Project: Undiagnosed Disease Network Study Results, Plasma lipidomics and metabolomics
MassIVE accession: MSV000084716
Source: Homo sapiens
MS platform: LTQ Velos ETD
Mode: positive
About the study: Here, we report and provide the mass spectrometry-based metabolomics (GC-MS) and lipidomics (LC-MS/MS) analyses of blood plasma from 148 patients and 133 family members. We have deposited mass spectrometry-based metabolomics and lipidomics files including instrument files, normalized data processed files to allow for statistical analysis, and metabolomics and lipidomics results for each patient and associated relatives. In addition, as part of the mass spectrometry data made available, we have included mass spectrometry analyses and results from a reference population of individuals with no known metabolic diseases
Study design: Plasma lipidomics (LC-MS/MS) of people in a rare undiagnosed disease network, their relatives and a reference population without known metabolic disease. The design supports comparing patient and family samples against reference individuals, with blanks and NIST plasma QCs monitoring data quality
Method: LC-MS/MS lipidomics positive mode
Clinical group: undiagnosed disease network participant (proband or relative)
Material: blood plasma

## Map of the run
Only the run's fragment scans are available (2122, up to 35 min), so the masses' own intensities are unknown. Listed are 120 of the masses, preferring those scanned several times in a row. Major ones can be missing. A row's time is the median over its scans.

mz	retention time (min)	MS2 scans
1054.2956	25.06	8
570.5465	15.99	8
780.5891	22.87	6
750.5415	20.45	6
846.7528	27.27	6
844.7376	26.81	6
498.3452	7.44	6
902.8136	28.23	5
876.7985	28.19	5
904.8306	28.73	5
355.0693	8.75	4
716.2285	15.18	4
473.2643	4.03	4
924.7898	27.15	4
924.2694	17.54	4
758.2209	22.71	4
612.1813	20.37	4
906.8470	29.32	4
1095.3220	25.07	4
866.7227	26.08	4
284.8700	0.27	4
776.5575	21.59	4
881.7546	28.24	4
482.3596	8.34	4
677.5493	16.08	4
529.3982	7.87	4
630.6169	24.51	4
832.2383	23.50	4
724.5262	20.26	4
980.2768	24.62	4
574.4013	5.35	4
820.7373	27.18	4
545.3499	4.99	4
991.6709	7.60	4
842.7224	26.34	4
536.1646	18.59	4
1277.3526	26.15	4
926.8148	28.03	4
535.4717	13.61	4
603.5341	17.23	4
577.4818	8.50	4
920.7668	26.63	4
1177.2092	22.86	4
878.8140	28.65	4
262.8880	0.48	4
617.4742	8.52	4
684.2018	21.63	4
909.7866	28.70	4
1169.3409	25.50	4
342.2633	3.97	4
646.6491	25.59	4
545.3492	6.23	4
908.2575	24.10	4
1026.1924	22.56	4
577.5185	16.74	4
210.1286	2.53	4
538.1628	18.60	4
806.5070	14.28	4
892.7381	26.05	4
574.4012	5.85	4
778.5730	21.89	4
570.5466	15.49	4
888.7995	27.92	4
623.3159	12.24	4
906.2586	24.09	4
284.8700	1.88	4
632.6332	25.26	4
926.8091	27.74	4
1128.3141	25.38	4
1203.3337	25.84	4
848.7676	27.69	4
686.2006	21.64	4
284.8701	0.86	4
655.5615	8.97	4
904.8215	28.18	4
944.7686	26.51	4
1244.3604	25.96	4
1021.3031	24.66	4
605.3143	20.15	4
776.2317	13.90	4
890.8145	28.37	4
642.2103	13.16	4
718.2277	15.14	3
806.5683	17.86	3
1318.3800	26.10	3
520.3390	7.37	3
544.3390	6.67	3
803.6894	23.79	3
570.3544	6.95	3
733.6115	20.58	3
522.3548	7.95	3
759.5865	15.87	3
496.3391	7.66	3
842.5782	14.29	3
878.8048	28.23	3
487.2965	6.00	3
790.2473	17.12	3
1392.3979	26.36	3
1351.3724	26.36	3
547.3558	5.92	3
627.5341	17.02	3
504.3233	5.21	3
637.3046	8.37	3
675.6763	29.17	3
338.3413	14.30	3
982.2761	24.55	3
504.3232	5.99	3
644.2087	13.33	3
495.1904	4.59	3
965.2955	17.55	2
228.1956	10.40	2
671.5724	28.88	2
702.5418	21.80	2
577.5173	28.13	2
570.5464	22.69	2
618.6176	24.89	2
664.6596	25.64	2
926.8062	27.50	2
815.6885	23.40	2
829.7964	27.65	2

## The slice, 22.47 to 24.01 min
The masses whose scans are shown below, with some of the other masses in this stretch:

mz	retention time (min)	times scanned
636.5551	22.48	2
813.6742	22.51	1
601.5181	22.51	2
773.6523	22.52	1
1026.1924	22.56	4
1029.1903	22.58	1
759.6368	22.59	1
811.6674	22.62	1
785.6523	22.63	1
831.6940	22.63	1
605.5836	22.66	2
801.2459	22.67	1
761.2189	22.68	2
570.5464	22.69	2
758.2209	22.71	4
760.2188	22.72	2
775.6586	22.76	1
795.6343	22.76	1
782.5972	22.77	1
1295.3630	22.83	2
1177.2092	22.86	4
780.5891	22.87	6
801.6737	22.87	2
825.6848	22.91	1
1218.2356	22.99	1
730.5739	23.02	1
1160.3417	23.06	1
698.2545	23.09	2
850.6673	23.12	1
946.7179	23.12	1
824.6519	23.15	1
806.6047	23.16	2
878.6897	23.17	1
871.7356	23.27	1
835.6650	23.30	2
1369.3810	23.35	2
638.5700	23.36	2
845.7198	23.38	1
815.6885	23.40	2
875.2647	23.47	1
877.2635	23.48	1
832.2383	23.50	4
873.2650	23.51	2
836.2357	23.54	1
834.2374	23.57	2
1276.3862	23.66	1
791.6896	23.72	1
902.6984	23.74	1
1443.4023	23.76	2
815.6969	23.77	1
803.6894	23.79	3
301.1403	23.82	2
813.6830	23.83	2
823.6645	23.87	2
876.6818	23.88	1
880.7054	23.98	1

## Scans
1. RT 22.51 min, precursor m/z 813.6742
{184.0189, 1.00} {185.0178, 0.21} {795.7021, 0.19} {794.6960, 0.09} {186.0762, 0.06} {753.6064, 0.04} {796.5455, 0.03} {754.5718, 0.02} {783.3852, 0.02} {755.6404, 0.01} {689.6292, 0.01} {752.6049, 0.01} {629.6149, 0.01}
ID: A weak lead: SM 42:3;O2, C47H91N2O6P, [M+H]+. The selected precursor is its M+2 isotope peak. Estimated probability 0.56.

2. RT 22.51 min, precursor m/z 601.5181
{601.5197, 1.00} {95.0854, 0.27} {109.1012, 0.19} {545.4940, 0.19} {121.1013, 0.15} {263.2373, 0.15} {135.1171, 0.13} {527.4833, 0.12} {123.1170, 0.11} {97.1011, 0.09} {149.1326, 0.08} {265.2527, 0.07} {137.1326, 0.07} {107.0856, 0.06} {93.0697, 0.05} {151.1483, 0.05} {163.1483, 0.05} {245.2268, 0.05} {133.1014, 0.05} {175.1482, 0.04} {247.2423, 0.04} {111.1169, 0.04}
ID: Tentative composition C39H69O4+. Estimated probability 0.85.
Peak formulas, by exact mass: m/z 93.0697 C7H9+; m/z 95.0854 C7H11+; m/z 97.1011 C7H13+; m/z 107.0856 C8H11+; m/z 109.1012 C8H13+; m/z 111.1169 C8H15+; m/z 121.1013 C9H13+; m/z 123.1170 C9H15+; m/z 133.1014 C10H13+; m/z 135.1171 C10H15+; m/z 137.1326 C10H17+; m/z 149.1326 C11H17+; m/z 151.1483 C11H19+; m/z 163.1483 C12H19+; m/z 175.1482 C13H19+; m/z 245.2268 C18H29+; m/z 247.2423 C18H31+; m/z 263.2373 C18H31O+; m/z 265.2527 C18H33O+; m/z 527.4833 C36H63O2+ (loss of C3H6O2); m/z 545.4940 C36H65O3+ (loss of C3H4O); m/z 601.5197 C39H69O4+ (precursor)

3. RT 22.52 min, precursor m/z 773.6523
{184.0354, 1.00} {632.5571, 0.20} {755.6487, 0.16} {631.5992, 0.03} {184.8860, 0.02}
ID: Composition C44H90N2O6P+; not identified further. This scan alone may not settle the call.

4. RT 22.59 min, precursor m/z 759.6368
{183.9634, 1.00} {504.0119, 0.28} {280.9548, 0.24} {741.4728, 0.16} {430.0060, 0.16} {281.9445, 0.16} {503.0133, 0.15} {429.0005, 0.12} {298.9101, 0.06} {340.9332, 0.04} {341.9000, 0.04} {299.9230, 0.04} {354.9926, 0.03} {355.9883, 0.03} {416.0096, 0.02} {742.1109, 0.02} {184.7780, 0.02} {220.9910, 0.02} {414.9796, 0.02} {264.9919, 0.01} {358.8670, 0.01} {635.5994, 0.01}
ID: Tentative composition C43H88N2O6P+. This scan alone may not settle the call. Much of the strong signal is not assigned to this ion.

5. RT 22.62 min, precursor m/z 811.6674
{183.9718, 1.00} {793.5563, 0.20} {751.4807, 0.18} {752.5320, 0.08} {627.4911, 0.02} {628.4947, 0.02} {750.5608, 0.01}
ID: Tentative composition C47H92N2O6P+. This scan alone may not settle the call. Much of the strong signal is not assigned to this ion.

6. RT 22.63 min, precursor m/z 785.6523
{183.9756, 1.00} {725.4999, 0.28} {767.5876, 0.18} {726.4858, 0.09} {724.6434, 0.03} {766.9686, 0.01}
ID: Tentative composition C45H90N2O6P+.

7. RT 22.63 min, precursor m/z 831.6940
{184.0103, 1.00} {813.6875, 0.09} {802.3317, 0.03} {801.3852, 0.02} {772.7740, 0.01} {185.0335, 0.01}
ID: Tentative composition C47H96N2O7P+. This scan alone may not settle the call.

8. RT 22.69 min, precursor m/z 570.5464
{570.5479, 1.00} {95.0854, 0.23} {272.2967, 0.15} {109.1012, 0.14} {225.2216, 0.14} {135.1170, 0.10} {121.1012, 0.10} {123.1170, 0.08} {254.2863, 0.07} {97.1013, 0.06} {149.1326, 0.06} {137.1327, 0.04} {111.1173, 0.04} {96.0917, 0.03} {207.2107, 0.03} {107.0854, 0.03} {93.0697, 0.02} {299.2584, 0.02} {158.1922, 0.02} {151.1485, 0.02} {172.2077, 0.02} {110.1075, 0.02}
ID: Tentative composition C35H72NO4+. This scan alone may not settle the call. Estimated probability 0.77.
Peak formulas, by exact mass: m/z 93.0697 C7H9+; m/z 95.0854 C7H11+; m/z 97.1013 C7H13+; m/z 107.0854 C8H11+; m/z 109.1012 C8H13+; m/z 111.1173 C8H15+; m/z 121.1012 C9H13+; m/z 123.1170 C9H15+; m/z 135.1170 C10H15+; m/z 137.1327 C10H17+; m/z 149.1326 C11H17+; m/z 151.1485 C11H19+; m/z 207.2107 C15H27+; m/z 225.2216 C15H29O+; m/z 299.2584 C18H35O3+; m/z 570.5479 C35H72NO4+ (precursor)

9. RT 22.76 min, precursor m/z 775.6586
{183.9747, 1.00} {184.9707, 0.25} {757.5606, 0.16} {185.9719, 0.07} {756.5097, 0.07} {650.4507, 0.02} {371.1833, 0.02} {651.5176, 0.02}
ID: Tentative composition C44H90N2O6P+. The selected precursor is its M+2 isotope peak.

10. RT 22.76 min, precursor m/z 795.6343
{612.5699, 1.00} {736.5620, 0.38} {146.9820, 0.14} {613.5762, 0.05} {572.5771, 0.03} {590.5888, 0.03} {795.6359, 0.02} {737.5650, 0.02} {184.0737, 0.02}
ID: Likely formula C44H89N2O6P ([M+Na]+, ion C44H89N2NaO6P+). Estimated probability 0.78. Likely class: Sphingolipids.
Peak formulas, by exact mass: m/z 146.9820 C2H5NaO4P+; m/z 736.5620 C41H80NNaO6P+ (loss of C3H9N); m/z 795.6359 C44H89N2NaO6P+ (precursor)

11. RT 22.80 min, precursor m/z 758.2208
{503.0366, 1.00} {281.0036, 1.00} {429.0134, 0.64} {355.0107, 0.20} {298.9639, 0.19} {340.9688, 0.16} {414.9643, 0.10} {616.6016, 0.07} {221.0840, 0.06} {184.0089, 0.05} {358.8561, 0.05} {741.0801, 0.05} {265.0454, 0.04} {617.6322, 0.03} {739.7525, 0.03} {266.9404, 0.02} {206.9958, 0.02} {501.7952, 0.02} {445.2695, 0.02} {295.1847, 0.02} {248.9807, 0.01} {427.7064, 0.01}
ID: Likely siloxane background ion. This scan alone may not settle the call. Estimated probability 0.93.

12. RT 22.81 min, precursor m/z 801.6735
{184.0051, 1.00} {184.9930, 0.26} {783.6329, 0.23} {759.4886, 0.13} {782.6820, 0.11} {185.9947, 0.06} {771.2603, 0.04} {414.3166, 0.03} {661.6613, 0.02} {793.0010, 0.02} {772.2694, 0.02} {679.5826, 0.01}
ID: Tentative composition C46H92N2O6P+. The selected precursor is its M+2 isotope peak.

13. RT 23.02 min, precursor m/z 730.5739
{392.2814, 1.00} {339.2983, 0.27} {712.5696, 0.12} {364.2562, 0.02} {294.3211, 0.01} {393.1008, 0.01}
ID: Composition C41H81NO7P+; not identified further.

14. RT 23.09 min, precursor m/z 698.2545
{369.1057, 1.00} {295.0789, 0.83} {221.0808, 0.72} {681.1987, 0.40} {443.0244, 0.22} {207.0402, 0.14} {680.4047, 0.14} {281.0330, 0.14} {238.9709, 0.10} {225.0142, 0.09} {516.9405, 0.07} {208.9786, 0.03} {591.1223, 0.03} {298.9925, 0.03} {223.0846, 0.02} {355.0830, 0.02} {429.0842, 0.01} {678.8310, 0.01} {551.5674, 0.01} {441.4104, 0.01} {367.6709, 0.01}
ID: Likely siloxane background ion. This scan alone may not settle the call. Estimated probability 0.93.

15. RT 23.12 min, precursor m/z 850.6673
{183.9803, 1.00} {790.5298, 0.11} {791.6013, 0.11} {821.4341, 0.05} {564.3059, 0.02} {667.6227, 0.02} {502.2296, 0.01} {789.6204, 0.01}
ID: Tentative composition C50H93NO7P+. This scan alone may not settle the call. Estimated probability 0.70.

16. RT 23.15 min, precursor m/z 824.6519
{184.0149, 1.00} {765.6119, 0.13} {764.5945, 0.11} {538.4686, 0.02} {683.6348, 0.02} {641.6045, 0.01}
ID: A weak lead: PC O-40:4, C48H90NO7P, [M+H]+. Estimated probability 0.61.
Peak formulas, by exact mass: m/z 184.0149 C7H7NO3P+; m/z 764.5945 C45H83NO6P+ (loss of C3H8O)

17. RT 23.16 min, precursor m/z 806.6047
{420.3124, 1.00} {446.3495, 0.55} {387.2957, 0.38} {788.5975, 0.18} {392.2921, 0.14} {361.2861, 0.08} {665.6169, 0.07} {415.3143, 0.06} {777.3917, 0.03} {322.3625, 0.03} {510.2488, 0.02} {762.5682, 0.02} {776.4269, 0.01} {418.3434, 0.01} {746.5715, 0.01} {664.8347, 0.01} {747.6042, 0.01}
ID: Tentative composition C47H85NO7P+. Estimated probability 0.77. Likely class: Glycerophospholipids.
Peak formulas, by exact mass: m/z 361.2861 C20H42O3P+; m/z 392.2921 C20H43NO4P+; m/z 420.3124 C25H42NO4+; m/z 788.5975 C47H83NO6P+ (loss of H2O)

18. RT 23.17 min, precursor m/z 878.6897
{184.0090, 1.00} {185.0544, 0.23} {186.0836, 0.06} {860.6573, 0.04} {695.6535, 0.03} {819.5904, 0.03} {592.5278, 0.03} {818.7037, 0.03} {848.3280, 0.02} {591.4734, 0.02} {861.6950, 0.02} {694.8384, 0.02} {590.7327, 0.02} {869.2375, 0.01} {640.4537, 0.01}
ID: Tentative composition C52H95NO7P+. The selected precursor is its M+2 isotope peak.

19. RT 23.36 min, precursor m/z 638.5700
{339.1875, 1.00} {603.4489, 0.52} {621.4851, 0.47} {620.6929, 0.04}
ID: Composition C39H76NO5+; not identified further. This scan alone may not settle the call. Much of the strong signal is not assigned to this ion.

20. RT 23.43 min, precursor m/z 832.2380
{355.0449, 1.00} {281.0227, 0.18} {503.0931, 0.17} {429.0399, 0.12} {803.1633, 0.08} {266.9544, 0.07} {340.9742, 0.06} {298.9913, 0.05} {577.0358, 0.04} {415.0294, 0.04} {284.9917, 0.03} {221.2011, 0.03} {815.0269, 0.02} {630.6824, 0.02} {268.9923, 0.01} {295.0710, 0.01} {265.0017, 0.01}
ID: Likely siloxane background ion. This scan alone may not settle the call. Estimated probability 0.93.

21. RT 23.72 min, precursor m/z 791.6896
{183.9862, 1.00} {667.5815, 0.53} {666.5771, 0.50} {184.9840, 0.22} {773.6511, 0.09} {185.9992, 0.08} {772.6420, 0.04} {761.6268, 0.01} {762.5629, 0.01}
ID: Tentative composition C45H94N2O6P+. The selected precursor is its M+2 isotope peak.

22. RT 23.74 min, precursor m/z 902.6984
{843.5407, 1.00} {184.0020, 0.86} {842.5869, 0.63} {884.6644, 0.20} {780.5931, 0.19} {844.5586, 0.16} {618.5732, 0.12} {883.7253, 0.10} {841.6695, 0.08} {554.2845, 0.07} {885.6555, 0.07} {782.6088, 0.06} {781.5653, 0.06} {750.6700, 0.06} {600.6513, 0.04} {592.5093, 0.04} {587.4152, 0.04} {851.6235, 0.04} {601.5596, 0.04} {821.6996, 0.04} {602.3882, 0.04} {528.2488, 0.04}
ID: Tentative composition C54H97NO7P+. This scan alone may not settle the call.

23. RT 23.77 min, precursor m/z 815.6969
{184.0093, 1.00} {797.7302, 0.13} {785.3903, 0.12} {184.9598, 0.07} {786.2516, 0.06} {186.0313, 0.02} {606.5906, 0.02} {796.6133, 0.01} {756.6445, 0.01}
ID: Tentative composition C47H96N2O6P+. This scan alone may not settle the call. Much of the strong signal is not assigned to this ion.

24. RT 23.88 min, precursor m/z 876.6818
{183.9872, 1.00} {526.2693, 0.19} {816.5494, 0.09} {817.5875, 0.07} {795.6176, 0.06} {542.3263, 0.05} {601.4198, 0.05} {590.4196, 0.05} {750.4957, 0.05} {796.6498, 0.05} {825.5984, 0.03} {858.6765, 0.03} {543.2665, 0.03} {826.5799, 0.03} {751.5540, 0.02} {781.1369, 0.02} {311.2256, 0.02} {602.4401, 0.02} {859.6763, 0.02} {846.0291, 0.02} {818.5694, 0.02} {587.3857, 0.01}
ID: Tentative composition C52H95NO7P+. This scan alone may not settle the call.

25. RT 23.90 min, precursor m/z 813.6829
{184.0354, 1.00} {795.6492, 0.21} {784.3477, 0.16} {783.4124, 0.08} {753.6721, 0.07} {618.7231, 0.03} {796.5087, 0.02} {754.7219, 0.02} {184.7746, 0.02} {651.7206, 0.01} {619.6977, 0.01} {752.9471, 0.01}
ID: Tentative composition C47H94N2O6P+. This scan alone may not settle the call.

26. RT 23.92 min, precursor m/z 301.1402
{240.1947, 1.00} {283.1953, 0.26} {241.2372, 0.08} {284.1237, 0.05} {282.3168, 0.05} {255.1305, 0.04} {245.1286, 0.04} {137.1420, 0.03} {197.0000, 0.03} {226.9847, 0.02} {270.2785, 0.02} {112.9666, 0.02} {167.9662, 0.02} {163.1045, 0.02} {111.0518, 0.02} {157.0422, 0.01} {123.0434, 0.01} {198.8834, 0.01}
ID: Composition C16H22NaO4+; not identified further. Another ion of the same compound would help confirm this. Much of the strong signal is not assigned to this ion.

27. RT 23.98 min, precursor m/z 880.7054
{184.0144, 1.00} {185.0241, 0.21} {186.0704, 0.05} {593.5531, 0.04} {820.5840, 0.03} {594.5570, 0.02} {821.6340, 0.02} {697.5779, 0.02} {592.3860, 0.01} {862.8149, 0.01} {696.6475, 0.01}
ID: Tentative composition C52H97NO7P+. The selected precursor is its M+2 isotope peak.

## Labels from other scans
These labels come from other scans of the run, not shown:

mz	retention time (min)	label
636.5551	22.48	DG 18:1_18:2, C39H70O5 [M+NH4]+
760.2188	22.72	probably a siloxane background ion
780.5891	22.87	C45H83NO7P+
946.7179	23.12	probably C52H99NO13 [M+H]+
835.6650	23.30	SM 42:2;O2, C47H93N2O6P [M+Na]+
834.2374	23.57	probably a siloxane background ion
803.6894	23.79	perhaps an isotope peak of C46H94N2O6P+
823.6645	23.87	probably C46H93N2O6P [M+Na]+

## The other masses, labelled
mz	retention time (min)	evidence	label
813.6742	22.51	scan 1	perhaps an isotope peak of C47H92N2O6P+
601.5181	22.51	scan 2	tentatively C39H69O4+
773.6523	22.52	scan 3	probably C44H90N2O6P+
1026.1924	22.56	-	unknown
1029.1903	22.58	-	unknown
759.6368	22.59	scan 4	tentatively C43H88N2O6P+ (the spectrum may be mixed)
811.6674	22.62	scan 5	tentatively C47H92N2O6P+ (the spectrum may be mixed)
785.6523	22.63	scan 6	tentatively C45H90N2O6P+
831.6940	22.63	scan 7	tentatively C47H96N2O7P+
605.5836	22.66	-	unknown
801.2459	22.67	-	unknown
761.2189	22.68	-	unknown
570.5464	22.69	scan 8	tentatively C35H72NO4+
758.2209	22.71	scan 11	probably a siloxane background ion
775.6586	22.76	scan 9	perhaps an isotope peak of C44H90N2O6P+
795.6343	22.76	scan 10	probably C44H89N2O6P [M+Na]+
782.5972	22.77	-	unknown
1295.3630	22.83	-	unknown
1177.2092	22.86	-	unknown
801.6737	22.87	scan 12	perhaps an isotope peak of C46H92N2O6P+
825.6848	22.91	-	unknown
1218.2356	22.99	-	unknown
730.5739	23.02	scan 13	probably C41H81NO7P+
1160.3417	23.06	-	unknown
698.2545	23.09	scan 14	probably a siloxane background ion
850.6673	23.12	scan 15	tentatively C50H93NO7P+
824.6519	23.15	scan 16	tentatively PC O-40:4, C48H90NO7P [M+H]+
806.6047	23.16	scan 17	tentatively C47H85NO7P+
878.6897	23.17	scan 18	perhaps an isotope peak of C52H95NO7P+
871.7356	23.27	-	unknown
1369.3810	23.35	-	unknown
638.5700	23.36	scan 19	probably C39H76NO5+ (the spectrum may be mixed)
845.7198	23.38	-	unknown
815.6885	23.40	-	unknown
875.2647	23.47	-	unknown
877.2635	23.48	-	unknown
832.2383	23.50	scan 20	probably a siloxane background ion
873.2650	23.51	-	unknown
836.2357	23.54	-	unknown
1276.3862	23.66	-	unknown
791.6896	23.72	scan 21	perhaps an isotope peak of C45H94N2O6P+
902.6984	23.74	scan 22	tentatively C54H97NO7P+
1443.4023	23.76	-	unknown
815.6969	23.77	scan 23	tentatively C47H96N2O6P+ (the spectrum may be mixed)
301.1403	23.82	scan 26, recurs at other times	probably C16H22NaO4+ (the spectrum may be mixed) (perhaps background, or a peak's tail)
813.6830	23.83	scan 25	tentatively C47H94N2O6P+
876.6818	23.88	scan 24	tentatively C52H95NO7P+
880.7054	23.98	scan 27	perhaps an isotope peak of C52H97NO7P+